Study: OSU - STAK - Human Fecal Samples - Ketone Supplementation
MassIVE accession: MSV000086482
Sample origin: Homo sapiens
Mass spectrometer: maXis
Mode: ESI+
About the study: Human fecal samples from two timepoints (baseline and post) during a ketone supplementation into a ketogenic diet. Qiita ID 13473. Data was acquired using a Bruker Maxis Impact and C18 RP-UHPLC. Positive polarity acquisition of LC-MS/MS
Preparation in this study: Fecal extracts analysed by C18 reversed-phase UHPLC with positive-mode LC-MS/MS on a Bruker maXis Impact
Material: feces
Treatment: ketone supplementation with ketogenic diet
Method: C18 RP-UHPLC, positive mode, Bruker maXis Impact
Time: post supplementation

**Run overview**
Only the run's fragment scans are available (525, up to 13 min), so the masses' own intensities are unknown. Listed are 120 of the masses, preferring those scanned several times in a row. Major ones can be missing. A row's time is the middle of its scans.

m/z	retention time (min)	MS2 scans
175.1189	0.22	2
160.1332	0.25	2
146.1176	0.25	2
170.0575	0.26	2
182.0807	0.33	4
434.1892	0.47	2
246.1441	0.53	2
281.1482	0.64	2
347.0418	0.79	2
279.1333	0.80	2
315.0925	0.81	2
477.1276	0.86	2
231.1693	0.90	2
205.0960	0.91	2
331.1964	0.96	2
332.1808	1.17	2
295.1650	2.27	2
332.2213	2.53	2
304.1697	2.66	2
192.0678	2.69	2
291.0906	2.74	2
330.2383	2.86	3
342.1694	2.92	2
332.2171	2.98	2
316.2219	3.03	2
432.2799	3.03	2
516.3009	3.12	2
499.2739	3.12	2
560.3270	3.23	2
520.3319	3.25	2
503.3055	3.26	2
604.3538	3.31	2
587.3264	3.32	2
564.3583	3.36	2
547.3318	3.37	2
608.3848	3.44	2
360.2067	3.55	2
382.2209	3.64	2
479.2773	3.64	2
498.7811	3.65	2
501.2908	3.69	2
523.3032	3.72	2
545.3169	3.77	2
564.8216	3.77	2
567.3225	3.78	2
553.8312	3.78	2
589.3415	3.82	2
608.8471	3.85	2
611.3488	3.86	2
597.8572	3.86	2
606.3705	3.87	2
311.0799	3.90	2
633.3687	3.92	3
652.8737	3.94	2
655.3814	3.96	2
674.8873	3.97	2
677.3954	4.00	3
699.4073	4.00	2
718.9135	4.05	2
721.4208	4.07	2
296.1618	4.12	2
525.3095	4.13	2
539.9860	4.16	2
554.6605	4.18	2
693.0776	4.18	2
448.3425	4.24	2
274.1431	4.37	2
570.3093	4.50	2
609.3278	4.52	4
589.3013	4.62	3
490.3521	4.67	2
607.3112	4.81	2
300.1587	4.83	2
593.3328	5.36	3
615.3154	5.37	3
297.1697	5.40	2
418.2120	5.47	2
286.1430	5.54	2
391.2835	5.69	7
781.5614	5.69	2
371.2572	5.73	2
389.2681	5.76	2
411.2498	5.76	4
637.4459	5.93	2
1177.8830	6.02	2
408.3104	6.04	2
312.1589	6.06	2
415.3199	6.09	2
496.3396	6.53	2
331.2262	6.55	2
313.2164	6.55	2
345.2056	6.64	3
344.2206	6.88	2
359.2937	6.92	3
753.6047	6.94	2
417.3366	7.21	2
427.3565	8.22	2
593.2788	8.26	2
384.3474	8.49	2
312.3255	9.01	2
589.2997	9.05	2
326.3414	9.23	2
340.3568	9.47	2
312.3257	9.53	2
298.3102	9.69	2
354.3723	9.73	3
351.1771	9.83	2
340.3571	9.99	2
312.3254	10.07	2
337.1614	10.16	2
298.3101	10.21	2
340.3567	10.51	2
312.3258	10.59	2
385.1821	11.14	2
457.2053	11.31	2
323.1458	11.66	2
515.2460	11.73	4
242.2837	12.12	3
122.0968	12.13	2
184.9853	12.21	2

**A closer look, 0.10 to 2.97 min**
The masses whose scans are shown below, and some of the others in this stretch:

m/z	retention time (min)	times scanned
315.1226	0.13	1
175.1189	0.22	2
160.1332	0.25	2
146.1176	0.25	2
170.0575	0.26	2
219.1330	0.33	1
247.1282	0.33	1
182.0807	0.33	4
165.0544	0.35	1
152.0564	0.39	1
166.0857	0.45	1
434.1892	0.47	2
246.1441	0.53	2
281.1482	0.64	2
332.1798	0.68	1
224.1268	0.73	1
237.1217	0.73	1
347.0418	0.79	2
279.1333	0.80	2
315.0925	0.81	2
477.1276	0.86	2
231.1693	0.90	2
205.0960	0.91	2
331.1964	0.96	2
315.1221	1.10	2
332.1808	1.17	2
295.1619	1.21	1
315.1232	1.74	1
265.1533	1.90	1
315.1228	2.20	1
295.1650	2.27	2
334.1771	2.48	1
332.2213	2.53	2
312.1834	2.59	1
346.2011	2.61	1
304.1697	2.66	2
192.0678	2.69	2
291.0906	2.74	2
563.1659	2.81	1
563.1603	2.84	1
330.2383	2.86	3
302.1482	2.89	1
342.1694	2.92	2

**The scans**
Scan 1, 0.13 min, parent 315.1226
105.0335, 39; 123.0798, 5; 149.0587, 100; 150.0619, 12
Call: [M+H]+ of C18H18O5, probably Diethylene glycol dibenzoate, O=C(OCCOCCOC(=O)c1ccccc1)c1ccccc1.
Peak assignments: 105.0335 C7H5O+ benzoyl; 123.0798 C8H11O+; 149.0587 C9H9O2+ (piece *CCOC(=O)c1ccccc1)
Possible structures for C18H18O5 [M+H]+ (probability): Diethylene glycol dibenzoate, O=C(OCCOCCOC(=O)c1ccccc1)c1ccccc1 0.84; not listed 0.16

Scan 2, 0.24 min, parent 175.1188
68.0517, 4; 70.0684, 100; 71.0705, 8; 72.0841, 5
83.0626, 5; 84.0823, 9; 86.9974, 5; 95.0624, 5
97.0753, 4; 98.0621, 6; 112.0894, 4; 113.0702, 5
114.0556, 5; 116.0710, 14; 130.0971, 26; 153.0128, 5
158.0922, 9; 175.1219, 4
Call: Composition C6H15N4O2+; not identified further. A better scan would help confirm this. Much of the strong signal is not assigned to this ion.

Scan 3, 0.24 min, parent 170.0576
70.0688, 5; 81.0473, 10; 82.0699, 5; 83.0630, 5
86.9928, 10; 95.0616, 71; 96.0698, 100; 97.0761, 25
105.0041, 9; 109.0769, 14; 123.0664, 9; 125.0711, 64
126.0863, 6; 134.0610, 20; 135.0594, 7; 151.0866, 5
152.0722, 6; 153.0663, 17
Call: Best ion formula, uncertain: C6H13KNO2+. Another ion of the same compound would help confirm this. Much of the strong signal is not assigned to this ion.

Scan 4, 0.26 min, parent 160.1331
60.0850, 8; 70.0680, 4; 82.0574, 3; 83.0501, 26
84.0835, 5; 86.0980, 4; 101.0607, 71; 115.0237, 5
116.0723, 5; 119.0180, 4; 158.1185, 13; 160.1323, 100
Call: Composition C8H18NO2+; not identified further. A better scan would help confirm this.

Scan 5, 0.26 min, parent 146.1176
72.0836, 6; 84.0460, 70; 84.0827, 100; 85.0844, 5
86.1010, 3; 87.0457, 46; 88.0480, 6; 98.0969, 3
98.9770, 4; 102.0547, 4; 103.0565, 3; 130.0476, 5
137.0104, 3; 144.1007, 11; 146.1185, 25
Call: Composition C7H16NO2+; not identified further. A better scan would help confirm this. Much of the strong signal is not assigned to this ion.

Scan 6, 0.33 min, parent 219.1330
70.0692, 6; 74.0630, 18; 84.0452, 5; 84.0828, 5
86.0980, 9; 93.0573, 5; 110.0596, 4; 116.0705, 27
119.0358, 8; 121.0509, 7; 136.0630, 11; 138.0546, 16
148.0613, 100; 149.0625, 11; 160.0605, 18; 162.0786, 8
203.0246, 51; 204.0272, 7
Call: Composition C9H19N2O4+; not identified further. A better scan would help confirm this.

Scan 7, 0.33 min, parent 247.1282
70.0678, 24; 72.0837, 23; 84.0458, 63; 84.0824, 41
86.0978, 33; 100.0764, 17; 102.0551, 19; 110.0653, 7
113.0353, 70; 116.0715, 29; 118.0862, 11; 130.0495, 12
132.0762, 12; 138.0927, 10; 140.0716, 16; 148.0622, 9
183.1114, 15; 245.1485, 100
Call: Composition C10H19N2O5+; not identified further. A better scan would help confirm this.

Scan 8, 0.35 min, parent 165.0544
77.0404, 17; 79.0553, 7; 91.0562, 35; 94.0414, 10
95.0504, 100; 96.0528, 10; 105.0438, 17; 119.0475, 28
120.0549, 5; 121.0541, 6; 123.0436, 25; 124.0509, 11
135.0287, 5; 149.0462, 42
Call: Best ion formula, uncertain: C9H9O3+.

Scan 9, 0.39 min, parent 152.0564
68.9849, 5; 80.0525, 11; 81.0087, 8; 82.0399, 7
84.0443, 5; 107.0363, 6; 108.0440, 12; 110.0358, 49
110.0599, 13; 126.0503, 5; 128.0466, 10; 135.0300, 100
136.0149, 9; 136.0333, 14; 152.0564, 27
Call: Composition C5H6N5O+; not identified further. Likely class: Imidazopyrimidines. A better scan would help confirm this.
Peak assignments: 81.0087 C3HN2O+ loss of C2H5N3; 82.0399 C3H4N3+ loss of C2H2N2O; 110.0358 C4H4N3O+ loss of CH2N2; 135.0300 C5H3N4O+ loss of NH3; 152.0564 C5H6N5O+ precursor

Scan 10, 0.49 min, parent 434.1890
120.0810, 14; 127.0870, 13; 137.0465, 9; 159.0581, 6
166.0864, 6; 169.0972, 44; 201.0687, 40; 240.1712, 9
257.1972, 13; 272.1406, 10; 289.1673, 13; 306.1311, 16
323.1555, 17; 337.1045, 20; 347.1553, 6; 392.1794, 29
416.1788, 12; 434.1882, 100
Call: Likely formula C17H31N5O4S2 ([M+H]+, ion C17H32N5O4S2+). A better scan would help confirm this.
Peak assignments: 120.0810 C8H10N+; 127.0870 C6H11N2O+; 137.0465 C5H5N4O+; 159.0581 C6H11N2OS+; 166.0864 C9H12NO2+; 169.0972 C8H13N2O2+; 240.1712 C12H22N3O2+; 257.1972 C12H25N4O2+; 272.1406 C15H18N3O2+; 306.1311 C12H24N3O2S2+; 323.1555 C12H27N4O2S2+; 337.1045 C16H21N2O2S2+; 347.1553 C14H27N4O2S2+ loss of C3H5NO2; 416.1788 C17H30N5O3S2+ loss of H2O; 434.1882 C17H32N5O4S2+ precursor

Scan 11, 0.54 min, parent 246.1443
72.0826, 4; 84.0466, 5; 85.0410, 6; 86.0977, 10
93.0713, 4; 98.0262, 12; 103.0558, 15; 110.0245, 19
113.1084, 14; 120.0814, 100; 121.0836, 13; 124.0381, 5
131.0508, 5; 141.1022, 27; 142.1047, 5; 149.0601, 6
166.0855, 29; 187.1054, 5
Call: Tentatively Asn-Leu, CC(C)CC(NC(=O)C(N)CC(N)=O)C(=O)O or a related isomer (C10H19N3O4, [M+H]+). Likely class: Carboxylic acids and derivatives. A better scan would help confirm this.
Peak assignments: 110.0245 C5H4NO2+; 120.0814 C8H10N+; 141.1022 C7H13N2O+; 149.0601 C9H9O2+; 166.0855 C9H12NO2+

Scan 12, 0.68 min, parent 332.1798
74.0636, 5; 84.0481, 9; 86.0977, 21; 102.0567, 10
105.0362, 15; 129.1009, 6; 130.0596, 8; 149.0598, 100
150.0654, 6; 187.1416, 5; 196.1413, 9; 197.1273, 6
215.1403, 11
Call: Best ion formula, uncertain: C14H26N3O6+. This spectrum alone may not be enough to confirm it.
Peak assignments: 149.0598 C9H9O2+; 197.1273 C10H17N2O2+

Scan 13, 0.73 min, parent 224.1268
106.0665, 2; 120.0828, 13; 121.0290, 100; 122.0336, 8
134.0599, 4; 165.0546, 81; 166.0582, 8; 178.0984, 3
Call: Likely formula C12H18NO3 ([M]+, ion C12H18NO3+).
Peak assignments: 121.0290 C7H5O2+; 134.0599 C8H8NO+ loss of C4H10O2; 165.0546 C9H9O3+ loss of C3H9N
Possible structures for C12H18NO3 [M]+ (probability): 4-Hydroxybenzoylcholine, C[N+](C)(C)CCOC(=O)c1ccc(O)cc1 0.30; not listed 0.70

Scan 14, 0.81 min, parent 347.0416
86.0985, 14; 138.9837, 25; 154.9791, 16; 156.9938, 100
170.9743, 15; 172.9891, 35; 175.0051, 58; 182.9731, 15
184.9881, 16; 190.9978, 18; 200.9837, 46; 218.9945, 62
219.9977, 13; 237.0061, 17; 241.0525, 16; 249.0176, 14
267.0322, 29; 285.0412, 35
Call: Probably not a sample metabolite as such: iron adduct ion, FeC12H19O8+.

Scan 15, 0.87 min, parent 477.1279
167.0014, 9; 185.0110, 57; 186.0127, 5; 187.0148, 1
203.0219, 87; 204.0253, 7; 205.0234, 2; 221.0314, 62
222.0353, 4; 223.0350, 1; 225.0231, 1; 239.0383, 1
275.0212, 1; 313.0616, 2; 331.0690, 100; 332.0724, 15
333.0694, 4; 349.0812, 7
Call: Likely metal adduct ion.

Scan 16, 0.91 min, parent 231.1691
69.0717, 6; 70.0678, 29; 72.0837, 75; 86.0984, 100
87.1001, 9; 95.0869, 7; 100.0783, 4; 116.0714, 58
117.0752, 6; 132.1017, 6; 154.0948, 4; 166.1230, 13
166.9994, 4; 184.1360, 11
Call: Composition C11H23N2O3+; not identified further. A better scan would help confirm this. Much of the strong signal is not assigned to this ion.

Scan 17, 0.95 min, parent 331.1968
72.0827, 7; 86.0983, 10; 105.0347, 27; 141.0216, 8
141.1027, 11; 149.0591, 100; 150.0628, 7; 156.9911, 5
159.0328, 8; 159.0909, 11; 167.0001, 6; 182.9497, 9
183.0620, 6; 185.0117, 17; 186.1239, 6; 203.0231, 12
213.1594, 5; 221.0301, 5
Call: Best ion formula, uncertain: C14H27N4O5+. This spectrum alone may not be enough to confirm it.
Peak assignments: 141.1027 C7H13N2O+; 149.0591 C9H9O2+; 159.0909 C10H11N2+; 186.1239 C8H16N3O2+; 213.1594 C11H21N2O2+

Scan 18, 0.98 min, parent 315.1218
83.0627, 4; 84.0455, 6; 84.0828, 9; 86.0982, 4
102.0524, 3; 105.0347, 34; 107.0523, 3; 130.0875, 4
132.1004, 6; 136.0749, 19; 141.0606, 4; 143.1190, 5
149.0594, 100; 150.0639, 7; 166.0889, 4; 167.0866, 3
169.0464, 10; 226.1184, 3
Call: [M+H]+ of C18H18O5, probably Diethylene glycol dibenzoate, O=C(OCCOCCOC(=O)c1ccccc1)c1ccccc1.
Peak assignments: 149.0594 C9H9O2+ (piece *CCOC(=O)c1ccccc1)
Possible structures for C18H18O5 [M+H]+ (probability): Diethylene glycol dibenzoate, O=C(OCCOCCOC(=O)c1ccccc1)c1ccccc1 0.78; not listed 0.22

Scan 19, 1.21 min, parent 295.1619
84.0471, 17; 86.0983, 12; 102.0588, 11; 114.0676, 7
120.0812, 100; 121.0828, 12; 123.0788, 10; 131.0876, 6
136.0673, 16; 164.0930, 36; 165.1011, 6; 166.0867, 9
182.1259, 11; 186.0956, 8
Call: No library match. Formula: undetermined.

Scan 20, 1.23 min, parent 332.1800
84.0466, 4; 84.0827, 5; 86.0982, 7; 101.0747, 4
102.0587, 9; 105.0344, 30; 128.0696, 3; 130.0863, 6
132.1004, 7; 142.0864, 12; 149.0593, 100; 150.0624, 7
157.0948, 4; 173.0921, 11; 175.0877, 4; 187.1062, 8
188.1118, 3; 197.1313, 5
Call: Likely formula C14H25N3O6 ([M+H]+, ion C14H26N3O6+). A better scan would help confirm this.
Peak assignments: 130.0863 C6H12NO2+; 142.0864 C7H12NO2+; 149.0593 C9H9O2+; 173.0921 C7H13N2O3+

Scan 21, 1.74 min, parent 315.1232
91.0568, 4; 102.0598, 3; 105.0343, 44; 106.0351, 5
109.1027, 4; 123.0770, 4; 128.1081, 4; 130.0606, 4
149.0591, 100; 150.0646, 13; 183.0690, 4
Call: Best ion formula, uncertain: C18H19O5+. Another ion of the same compound would help confirm this.
Peak assignments: 105.0343 C7H5O+; 149.0591 C9H9O2+

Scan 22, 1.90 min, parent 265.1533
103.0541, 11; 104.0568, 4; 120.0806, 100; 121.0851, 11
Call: Tentatively Phenylalanylvaline, CC(C)C(NC(=O)C(N)Cc1ccccc1)C(=O)O or a related isomer (C14H20N2O3, [M+H]+). Likely class: Carboxylic acids and derivatives.
Peak assignments: 103.0541 C8H7+; 120.0806 C8H10N+

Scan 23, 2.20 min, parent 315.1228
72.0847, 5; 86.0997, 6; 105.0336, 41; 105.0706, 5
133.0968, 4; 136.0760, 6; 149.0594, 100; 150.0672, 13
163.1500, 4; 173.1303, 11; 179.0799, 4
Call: [M+H]+ of C18H18O5, probably Diethylene glycol dibenzoate, O=C(OCCOCCOC(=O)c1ccccc1)c1ccccc1.
Peak assignments: 105.0336 C7H5O+ benzoyl; 105.0706 C8H9+; 149.0594 C9H9O2+ (piece *CCOC(=O)c1ccccc1); 150.0672 C9H10O2+•
Possible structures for C18H18O5 [M+H]+ (probability): Diethylene glycol dibenzoate, O=C(OCCOCCOC(=O)c1ccccc1)c1ccccc1 0.82; not listed 0.18

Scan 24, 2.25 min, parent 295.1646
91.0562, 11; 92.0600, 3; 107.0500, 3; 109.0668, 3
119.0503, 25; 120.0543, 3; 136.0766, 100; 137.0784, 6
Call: Composition C15H23N2O4+; not identified further. A better scan would help confirm this.
Peak assignments: 136.0766 C8H10NO+

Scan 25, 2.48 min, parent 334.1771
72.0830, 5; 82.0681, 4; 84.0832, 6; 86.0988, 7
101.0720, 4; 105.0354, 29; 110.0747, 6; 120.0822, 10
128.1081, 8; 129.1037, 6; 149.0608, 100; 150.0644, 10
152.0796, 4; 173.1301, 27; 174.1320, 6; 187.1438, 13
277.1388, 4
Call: Best ion formula, uncertain: C17H24N3O4+. This spectrum alone may not be enough to confirm it.

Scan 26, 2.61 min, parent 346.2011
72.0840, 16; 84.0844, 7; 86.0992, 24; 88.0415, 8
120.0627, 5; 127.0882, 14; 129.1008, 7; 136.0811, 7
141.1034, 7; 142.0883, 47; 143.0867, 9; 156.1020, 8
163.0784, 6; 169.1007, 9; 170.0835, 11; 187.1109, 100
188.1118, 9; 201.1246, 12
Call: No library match. Formula: undetermined. Small ions: 169.1007 C13H13+, 156.1020 C8H14NO2+.

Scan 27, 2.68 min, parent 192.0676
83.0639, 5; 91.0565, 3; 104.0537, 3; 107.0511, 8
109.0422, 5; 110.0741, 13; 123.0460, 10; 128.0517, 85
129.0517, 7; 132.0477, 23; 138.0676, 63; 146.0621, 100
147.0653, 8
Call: Best ion formula, uncertain: C7H14NO3S+. This spectrum alone may not be enough to confirm it.

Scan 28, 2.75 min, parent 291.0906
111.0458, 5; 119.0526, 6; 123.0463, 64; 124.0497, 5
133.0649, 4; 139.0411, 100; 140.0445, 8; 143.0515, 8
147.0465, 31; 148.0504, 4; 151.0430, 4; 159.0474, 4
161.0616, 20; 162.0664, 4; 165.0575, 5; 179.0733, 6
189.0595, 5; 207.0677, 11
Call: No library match. Candidate ion formulas, none certain: C13H15N4O2S+ 0.55. Top candidate: [M+H]+ of C13H14N4O2S. Under C13H15N4O2S+: assigned product ions: 147.0465 C6H11O2S+, 143.0515 C7H11OS+, 119.0526 C5H11OS+.

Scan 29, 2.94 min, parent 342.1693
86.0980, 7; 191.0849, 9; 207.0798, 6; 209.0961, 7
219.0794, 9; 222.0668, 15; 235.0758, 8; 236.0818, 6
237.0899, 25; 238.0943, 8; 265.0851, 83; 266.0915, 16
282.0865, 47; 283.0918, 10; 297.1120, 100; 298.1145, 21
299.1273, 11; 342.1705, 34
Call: Composition C20H24NO4+; not identified further.
Peak assignments: 191.0849 C15H11+; 207.0798 C15H11O+; 209.0961 C15H13O+; 222.0668 C15H10O2+•; 237.0899 C16H13O2+; 265.0851 C17H13O3+; 297.1120 C18H17O4+ loss of C2H7N; 299.1273 C18H19O4+ loss of C2H5N; 342.1705 C20H24NO4+ precursor

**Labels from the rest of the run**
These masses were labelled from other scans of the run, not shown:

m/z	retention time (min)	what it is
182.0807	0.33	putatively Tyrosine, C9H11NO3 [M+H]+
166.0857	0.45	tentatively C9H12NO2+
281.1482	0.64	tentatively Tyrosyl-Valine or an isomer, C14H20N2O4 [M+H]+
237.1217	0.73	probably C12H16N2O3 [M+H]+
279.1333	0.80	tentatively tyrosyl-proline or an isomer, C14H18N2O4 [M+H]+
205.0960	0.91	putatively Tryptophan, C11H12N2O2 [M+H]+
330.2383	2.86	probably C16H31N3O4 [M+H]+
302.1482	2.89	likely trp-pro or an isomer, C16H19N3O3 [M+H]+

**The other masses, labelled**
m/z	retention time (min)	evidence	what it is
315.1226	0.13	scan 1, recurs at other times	likely Diethylene glycol dibenzoate, C18H18O5 [M+H]+, usually a lab contaminant (perhaps background, or a peak's tail)
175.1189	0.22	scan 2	probably C6H15N4O2+ (the spectrum may be mixed)
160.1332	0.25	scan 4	probably C8H18NO2+
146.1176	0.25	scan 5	probably C7H16NO2+ (the spectrum may be mixed)
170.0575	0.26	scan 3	tentatively C6H13KNO2+ (the spectrum may be mixed)
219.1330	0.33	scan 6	probably C9H19N2O4+
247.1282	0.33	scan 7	probably C10H19N2O5+
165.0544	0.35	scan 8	tentatively C9H9O3+
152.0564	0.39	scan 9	probably C5H6N5O+
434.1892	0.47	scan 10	probably C17H31N5O4S2 [M+H]+
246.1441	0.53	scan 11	tentatively Asn-Leu or an isomer, C10H19N3O4 [M+H]+
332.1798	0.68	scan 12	tentatively C14H26N3O6+
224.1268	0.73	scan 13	probably C12H18NO3 [M]+
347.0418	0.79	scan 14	probably an iron adduct ion
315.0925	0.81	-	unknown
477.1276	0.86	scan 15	probably a metal adduct ion
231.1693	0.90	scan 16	probably C11H23N2O3+ (the spectrum may be mixed)
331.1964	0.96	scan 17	tentatively C14H27N4O5+
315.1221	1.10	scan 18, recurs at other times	likely Diethylene glycol dibenzoate, C18H18O5 [M+H]+, usually a lab contaminant (perhaps background, or a peak's tail)
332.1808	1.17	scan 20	probably C14H25N3O6 [M+H]+
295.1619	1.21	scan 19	unknown
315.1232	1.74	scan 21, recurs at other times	tentatively C18H19O5+ (perhaps background, or a peak's tail)
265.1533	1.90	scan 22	tentatively Phenylalanylvaline or an isomer, C14H20N2O3 [M+H]+
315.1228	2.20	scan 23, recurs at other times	likely Diethylene glycol dibenzoate, C18H18O5 [M+H]+, usually a lab contaminant (perhaps background, or a peak's tail)
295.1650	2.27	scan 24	probably C15H23N2O4+
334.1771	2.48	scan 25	tentatively C17H24N3O4+
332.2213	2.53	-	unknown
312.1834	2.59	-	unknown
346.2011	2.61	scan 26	unknown
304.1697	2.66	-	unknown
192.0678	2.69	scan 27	tentatively C7H14NO3S+
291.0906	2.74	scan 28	unknown
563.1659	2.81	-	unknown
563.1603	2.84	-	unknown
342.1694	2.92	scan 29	C20H24NO4+